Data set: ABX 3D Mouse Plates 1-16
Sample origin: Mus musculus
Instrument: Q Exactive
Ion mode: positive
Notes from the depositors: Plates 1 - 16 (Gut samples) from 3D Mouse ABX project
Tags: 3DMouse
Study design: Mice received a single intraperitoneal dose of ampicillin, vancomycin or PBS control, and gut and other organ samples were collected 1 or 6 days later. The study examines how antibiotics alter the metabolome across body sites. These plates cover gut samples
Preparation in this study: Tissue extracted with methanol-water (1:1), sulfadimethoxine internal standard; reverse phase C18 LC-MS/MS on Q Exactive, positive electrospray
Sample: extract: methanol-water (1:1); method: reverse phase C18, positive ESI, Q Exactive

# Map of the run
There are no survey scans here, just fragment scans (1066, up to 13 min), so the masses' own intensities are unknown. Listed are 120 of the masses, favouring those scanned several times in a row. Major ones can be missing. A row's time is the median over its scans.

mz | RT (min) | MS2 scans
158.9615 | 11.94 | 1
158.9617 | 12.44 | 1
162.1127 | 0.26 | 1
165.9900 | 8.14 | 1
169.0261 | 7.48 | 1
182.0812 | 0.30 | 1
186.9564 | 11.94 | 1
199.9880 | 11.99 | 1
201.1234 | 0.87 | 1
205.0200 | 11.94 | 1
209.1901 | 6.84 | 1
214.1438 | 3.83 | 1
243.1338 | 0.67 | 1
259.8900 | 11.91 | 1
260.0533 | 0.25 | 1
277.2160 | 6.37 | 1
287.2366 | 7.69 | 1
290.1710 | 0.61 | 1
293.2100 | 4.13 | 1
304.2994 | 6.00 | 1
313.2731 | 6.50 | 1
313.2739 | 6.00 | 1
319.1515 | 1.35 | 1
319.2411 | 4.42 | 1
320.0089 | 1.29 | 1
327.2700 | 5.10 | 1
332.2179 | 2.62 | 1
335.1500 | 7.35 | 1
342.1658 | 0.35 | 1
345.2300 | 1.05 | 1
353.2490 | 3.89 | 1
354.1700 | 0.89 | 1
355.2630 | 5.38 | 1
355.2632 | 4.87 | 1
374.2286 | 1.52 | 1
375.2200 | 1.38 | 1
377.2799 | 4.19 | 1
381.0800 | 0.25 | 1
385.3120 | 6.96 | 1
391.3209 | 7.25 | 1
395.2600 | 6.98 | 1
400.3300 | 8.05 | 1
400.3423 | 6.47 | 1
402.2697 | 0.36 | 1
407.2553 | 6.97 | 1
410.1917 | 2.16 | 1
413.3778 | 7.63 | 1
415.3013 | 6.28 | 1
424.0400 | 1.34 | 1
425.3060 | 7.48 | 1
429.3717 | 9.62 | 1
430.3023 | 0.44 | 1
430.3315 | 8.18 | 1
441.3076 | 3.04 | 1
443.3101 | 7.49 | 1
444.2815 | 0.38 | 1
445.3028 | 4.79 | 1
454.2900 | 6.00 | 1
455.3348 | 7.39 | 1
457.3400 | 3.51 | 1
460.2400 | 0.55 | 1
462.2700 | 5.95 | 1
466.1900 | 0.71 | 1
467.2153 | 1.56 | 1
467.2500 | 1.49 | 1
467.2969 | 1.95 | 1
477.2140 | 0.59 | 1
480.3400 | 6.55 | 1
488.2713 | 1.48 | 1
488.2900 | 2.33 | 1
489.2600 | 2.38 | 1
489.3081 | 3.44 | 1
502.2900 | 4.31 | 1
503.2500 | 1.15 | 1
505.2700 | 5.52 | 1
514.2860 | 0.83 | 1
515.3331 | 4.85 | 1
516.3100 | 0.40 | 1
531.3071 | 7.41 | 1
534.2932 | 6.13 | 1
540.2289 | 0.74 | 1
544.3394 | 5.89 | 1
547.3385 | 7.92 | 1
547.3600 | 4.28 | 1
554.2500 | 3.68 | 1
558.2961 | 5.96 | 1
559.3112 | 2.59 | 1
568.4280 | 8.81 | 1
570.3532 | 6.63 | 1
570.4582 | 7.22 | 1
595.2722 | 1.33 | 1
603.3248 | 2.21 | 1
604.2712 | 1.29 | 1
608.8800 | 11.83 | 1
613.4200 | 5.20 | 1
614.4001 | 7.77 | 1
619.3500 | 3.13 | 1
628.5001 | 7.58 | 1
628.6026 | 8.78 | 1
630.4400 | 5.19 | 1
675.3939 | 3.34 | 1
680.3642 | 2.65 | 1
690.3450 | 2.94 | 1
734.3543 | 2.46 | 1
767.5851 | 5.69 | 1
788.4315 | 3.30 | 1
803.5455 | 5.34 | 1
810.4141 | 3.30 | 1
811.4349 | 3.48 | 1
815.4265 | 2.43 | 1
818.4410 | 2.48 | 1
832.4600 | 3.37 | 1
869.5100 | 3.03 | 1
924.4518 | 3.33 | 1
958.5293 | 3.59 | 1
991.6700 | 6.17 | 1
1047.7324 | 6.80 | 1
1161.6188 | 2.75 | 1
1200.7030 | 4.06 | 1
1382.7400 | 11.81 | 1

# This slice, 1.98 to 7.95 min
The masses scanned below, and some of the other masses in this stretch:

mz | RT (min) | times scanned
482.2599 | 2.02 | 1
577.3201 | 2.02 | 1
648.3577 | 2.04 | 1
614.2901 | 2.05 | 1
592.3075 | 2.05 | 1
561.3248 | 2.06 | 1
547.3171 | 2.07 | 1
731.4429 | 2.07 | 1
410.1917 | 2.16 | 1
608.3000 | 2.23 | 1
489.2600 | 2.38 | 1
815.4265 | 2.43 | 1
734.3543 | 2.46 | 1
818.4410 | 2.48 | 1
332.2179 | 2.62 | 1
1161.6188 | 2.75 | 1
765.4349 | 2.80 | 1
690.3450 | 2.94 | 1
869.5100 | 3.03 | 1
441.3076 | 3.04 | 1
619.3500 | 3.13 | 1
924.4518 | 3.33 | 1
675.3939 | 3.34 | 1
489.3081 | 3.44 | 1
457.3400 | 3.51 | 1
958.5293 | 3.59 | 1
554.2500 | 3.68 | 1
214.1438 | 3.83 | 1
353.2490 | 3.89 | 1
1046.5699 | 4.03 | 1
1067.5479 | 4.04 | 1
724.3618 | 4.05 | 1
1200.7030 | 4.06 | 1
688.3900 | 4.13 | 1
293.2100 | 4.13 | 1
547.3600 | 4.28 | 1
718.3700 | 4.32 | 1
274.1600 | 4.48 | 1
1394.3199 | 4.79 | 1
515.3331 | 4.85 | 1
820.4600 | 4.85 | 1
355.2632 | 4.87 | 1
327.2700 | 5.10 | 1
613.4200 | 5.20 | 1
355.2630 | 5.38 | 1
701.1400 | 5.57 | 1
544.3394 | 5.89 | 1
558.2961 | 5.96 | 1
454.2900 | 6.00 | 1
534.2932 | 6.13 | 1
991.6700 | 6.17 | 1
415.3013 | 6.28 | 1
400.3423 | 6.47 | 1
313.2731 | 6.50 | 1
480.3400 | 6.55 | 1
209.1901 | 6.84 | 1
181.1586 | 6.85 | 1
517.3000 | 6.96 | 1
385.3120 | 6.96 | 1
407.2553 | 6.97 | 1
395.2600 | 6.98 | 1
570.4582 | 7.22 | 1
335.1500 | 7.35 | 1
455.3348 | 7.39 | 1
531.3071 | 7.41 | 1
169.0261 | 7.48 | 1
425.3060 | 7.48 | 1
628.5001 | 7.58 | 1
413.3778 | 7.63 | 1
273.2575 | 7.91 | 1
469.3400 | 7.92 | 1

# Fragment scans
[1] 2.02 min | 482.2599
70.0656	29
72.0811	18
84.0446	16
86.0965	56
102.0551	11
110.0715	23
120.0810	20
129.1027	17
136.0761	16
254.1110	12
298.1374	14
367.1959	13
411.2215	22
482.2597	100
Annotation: Best ion formula, uncertain: C20H37N5NaO7+. This ion alone may not settle the call.

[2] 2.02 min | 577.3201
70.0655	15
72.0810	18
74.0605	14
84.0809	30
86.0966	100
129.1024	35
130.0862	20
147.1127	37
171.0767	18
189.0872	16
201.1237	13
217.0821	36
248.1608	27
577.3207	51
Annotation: Best ion formula, uncertain: C24H45N6O10+. This ion alone may not settle the call.

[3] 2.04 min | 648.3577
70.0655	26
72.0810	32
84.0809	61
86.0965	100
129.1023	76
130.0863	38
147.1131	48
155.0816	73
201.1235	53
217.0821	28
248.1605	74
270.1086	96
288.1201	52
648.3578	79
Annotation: By mass alone: 155.0816 C7H11N2O2+, 147.1131 C6H15N2O2+, 130.0863 C6H12NO2+, 86.0965 C5H12N+, 84.0809 C5H10N+. Often a marker: 86.0965 (leucine or isoleucine immonium), 84.0809 (lysine or pipecolate immonium); isomers are possible.

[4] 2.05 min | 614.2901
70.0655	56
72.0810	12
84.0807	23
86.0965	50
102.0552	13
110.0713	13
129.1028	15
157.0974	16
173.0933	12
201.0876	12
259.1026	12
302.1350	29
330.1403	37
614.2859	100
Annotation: By mass alone: 157.0974 C7H13N2O2+, 110.0713 C5H8N3+, 86.0965 C5H12N+, 84.0807 C5H10N+, 70.0655 C4H8N+. Often a marker: 110.0713 (histidine immonium), 86.0965 (leucine or isoleucine immonium), 84.0807 (lysine or pipecolate immonium); isomers are possible.

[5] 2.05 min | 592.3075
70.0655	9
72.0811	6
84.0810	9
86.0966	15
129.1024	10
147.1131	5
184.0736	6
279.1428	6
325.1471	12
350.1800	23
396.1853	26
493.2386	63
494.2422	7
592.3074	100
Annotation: Best ion formula, uncertain: C25H43N7NaO8+.

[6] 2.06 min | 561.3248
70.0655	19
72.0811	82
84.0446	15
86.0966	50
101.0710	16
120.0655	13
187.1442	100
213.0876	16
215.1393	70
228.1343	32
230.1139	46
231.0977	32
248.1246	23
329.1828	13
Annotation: Likely formula C24H44N6O9 ([M+H]+, ion C24H45N6O9+).

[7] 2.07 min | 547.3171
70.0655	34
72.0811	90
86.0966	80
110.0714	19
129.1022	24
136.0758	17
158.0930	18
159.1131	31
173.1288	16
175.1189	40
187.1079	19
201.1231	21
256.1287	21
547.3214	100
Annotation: Best ion formula, uncertain: C22H43N8O8+. This ion alone may not settle the call.

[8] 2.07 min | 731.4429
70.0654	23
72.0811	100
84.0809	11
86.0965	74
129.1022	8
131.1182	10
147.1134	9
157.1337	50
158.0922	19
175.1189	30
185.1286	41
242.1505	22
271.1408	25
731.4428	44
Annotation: Best ion formula, uncertain: C31H59N10O10+.

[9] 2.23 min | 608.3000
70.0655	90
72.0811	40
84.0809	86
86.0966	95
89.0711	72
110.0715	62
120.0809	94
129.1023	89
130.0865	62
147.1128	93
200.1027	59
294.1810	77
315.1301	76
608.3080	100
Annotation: Ranked ion formulas (unconfirmed): C30H46N3O8S+ 0.14. By mass alone: 147.1128 C6H15N2O2+, 120.0809 C8H10N+, 86.0966 C5H12N+, 84.0809 C5H10N+, 70.0655 C4H8N+. Often a marker: 120.0809 (phenylalanine immonium), 86.0966 (leucine or isoleucine immonium), 84.0809 (lysine or pipecolate immonium); isomers are possible.

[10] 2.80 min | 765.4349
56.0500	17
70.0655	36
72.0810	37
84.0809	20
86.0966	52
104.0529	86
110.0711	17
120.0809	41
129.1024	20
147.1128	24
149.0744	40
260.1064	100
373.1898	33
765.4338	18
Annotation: By mass alone: 147.1128 C6H15N2O2+, 120.0809 C8H10N+, 86.0966 C5H12N+, 72.0810 C4H10N+, 70.0655 C4H8N+. Often a marker: 120.0809 (phenylalanine immonium), 86.0966 (leucine or isoleucine immonium), 70.0655 (proline immonium); isomers are possible.

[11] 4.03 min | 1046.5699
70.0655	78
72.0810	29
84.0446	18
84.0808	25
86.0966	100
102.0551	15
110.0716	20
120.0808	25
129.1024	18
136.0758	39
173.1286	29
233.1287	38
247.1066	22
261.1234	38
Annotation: By mass alone: 173.1286 C8H17N2O2+, 136.0758 C8H10NO+, 86.0966 C5H12N+, 72.0810 C4H10N+, 70.0655 C4H8N+. Often a marker: 136.0758 (tyrosine immonium), 86.0966 (leucine or isoleucine immonium), 70.0655 (proline immonium); isomers are possible.

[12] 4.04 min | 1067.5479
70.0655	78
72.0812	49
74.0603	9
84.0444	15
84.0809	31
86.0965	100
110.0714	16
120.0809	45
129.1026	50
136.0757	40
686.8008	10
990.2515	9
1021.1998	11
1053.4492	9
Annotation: By mass alone: 136.0757 C8H10NO+, 120.0809 C8H10N+, 86.0965 C5H12N+, 72.0812 C4H10N+, 70.0655 C4H8N+. Often a marker: 136.0757 (tyrosine immonium), 120.0809 (phenylalanine immonium), 86.0965 (leucine or isoleucine immonium); isomers are possible.

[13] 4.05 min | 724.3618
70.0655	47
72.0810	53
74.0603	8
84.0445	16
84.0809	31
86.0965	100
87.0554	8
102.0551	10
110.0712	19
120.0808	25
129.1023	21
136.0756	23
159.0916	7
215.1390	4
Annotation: By mass alone: 120.0808 C8H10N+, 86.0965 C5H12N+, 84.0809 C5H10N+, 72.0810 C4H10N+, 70.0655 C4H8N+. Often a marker: 120.0808 (phenylalanine immonium), 86.0965 (leucine or isoleucine immonium), 84.0809 (lysine or pipecolate immonium); isomers are possible.

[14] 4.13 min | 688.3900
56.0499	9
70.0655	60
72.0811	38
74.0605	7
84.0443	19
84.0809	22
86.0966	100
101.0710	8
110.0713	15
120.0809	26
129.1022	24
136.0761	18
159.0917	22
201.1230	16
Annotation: By mass alone: 159.0917 C10H11N2+, 120.0809 C8H10N+, 86.0966 C5H12N+, 72.0811 C4H10N+, 70.0655 C4H8N+. Often a marker: 159.0917 (tryptophan immonium), 120.0809 (phenylalanine immonium), 86.0966 (leucine or isoleucine immonium); isomers are possible.

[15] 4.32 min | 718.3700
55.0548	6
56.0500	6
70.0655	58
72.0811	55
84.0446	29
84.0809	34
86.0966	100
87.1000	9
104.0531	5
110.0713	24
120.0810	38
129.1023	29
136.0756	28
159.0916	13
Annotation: Ranked ion formulas (unconfirmed): C40H52N3O9+ 0.09. By mass alone: 120.0810 C8H10N+, 86.0966 C5H12N+, 84.0809 C5H10N+, 72.0811 C4H10N+, 70.0655 C4H8N+. Often a marker: 120.0810 (phenylalanine immonium), 86.0966 (leucine or isoleucine immonium), 84.0809 (lysine or pipecolate immonium); isomers are possible.

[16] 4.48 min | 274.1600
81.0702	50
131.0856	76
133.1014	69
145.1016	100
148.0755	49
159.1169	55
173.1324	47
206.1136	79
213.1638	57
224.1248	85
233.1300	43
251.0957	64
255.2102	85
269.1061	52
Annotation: By mass alone: 81.0702 C6H9+.

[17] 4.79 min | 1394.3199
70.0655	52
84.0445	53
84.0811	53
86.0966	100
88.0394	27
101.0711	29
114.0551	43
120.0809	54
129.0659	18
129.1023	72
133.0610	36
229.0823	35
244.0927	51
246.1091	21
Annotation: By mass alone: 120.0809 C8H10N+, 86.0966 C5H12N+, 84.0811 C5H10N+, 84.0445 C4H6NO+, 70.0655 C4H8N+. Often a marker: 120.0809 (phenylalanine immonium), 84.0811 (lysine or pipecolate immonium), 84.0445 (glutamate or glutamine fragment); isomers are possible.

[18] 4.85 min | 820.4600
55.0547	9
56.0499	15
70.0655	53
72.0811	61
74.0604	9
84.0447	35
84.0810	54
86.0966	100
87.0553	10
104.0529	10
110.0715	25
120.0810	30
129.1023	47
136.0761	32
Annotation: By mass alone: 86.0966 C5H12N+, 84.0810 C5H10N+, 84.0447 C4H6NO+, 72.0811 C4H10N+, 70.0655 C4H8N+. Often a marker: 86.0966 (leucine or isoleucine immonium), 84.0810 (lysine or pipecolate immonium), 84.0447 (glutamate or glutamine fragment); isomers are possible.

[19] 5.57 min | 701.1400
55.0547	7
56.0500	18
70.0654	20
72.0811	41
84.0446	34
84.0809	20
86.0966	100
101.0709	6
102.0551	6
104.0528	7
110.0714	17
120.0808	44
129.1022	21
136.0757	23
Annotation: Ranked ion formulas (unconfirmed): C40H22FN6O4S+ 0.25. By mass alone: 136.0757 C8H10NO+, 120.0808 C8H10N+, 86.0966 C5H12N+, 84.0446 C4H6NO+, 72.0811 C4H10N+. Often a marker: 136.0757 (tyrosine immonium), 120.0808 (phenylalanine immonium), 86.0966 (leucine or isoleucine immonium); isomers are possible.

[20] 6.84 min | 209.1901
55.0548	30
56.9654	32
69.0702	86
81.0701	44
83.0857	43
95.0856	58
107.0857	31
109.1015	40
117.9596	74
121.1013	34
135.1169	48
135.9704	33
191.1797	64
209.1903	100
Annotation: Tentatively the lipid FA 14:1 (C14H26O2, [M+H-H2O]+).

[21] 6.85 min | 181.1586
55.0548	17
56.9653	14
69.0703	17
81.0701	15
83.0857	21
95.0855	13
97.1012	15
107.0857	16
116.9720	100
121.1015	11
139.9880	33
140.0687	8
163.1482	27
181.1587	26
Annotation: The ion is C12H21O+.

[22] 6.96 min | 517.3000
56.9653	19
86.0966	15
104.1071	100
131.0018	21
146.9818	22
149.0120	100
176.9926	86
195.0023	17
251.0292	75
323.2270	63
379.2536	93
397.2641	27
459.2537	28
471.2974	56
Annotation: By mass alone: 104.1071 C5H14NO+, 86.0966 C5H12N+. Often a marker: 104.1071 (choline), 86.0966 (leucine or isoleucine immonium); isomers are possible.

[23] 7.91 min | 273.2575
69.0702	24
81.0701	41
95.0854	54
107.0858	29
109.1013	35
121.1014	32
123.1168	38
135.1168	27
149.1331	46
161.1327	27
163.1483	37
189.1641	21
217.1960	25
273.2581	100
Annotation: The ion is C20H33+.

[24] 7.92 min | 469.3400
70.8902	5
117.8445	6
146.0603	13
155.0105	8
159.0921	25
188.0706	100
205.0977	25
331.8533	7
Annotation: Likely formula C29H44N2O3 ([M+H]+, ion C29H45N2O3+). Likely class: Carboxylic acids and derivatives.

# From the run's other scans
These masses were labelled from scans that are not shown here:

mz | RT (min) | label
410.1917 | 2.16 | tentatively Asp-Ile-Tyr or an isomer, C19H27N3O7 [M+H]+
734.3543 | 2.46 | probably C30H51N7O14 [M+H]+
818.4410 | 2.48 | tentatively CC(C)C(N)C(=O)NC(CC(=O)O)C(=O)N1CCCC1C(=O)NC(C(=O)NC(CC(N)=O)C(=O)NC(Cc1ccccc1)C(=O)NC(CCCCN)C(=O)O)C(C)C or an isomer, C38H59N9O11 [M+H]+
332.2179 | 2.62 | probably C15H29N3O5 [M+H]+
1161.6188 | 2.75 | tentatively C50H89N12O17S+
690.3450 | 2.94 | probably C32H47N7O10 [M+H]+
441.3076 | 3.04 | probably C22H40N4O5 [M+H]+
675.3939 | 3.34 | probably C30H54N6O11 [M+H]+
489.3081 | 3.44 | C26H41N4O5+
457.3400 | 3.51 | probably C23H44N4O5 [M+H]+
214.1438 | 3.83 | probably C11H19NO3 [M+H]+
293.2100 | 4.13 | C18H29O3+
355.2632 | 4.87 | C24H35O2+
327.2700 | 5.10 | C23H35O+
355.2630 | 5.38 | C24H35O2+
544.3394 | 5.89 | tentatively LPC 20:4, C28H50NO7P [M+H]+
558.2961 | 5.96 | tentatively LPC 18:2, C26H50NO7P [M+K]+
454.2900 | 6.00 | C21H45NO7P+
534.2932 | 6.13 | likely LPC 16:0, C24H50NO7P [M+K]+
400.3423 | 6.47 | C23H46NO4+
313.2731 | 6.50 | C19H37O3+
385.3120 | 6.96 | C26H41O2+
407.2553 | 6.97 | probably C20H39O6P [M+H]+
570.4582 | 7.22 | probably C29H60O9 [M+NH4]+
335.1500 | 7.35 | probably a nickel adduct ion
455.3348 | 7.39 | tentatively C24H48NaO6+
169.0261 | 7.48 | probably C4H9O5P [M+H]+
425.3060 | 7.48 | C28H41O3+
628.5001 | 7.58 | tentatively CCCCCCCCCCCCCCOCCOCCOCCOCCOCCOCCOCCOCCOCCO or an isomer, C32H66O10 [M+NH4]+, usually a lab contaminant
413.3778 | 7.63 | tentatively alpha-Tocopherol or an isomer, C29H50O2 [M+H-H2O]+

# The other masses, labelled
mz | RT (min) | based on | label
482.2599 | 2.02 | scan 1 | tentatively C20H37N5NaO7+
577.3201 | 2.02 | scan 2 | tentatively C24H45N6O10+
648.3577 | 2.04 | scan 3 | unassigned
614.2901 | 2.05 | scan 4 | unassigned
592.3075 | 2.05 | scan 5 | tentatively C25H43N7NaO8+
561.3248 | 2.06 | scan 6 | probably C24H44N6O9 [M+H]+
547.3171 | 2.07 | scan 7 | tentatively C22H43N8O8+
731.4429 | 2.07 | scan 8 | tentatively C31H59N10O10+
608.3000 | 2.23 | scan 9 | unassigned
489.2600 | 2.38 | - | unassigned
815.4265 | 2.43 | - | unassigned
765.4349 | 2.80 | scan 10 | unassigned
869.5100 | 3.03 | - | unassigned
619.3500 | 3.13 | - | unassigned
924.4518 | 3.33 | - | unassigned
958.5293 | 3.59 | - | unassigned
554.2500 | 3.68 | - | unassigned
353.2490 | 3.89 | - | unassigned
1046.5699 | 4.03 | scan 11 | unassigned
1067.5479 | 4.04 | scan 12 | unassigned
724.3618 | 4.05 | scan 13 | unassigned
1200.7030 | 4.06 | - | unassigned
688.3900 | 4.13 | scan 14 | unassigned
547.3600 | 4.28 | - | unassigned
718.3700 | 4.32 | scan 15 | unassigned
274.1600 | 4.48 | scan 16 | unassigned
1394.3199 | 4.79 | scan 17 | unassigned
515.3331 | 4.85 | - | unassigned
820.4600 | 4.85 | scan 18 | unassigned
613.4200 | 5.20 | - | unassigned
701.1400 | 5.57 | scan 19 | unassigned
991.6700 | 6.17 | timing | probably [2M+H]+ of the molecule that gives 534.2932 (likely LPC 16:0)
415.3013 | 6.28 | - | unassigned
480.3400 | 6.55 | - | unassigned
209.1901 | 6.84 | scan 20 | tentatively FA 14:1, C14H26O2 [M+H-H2O]+
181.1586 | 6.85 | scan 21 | C12H21O+
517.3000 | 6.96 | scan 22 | unassigned
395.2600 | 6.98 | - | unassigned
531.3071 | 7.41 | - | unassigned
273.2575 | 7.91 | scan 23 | C20H33+
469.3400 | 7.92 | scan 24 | probably C29H44N2O3 [M+H]+

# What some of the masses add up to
- At 6.13 min, 2 masses probably come from one molecule, likely LPC 16:0 (C24H50NO7P): 534.2932 [M+K]+ and 991.6700 [2M+H]+.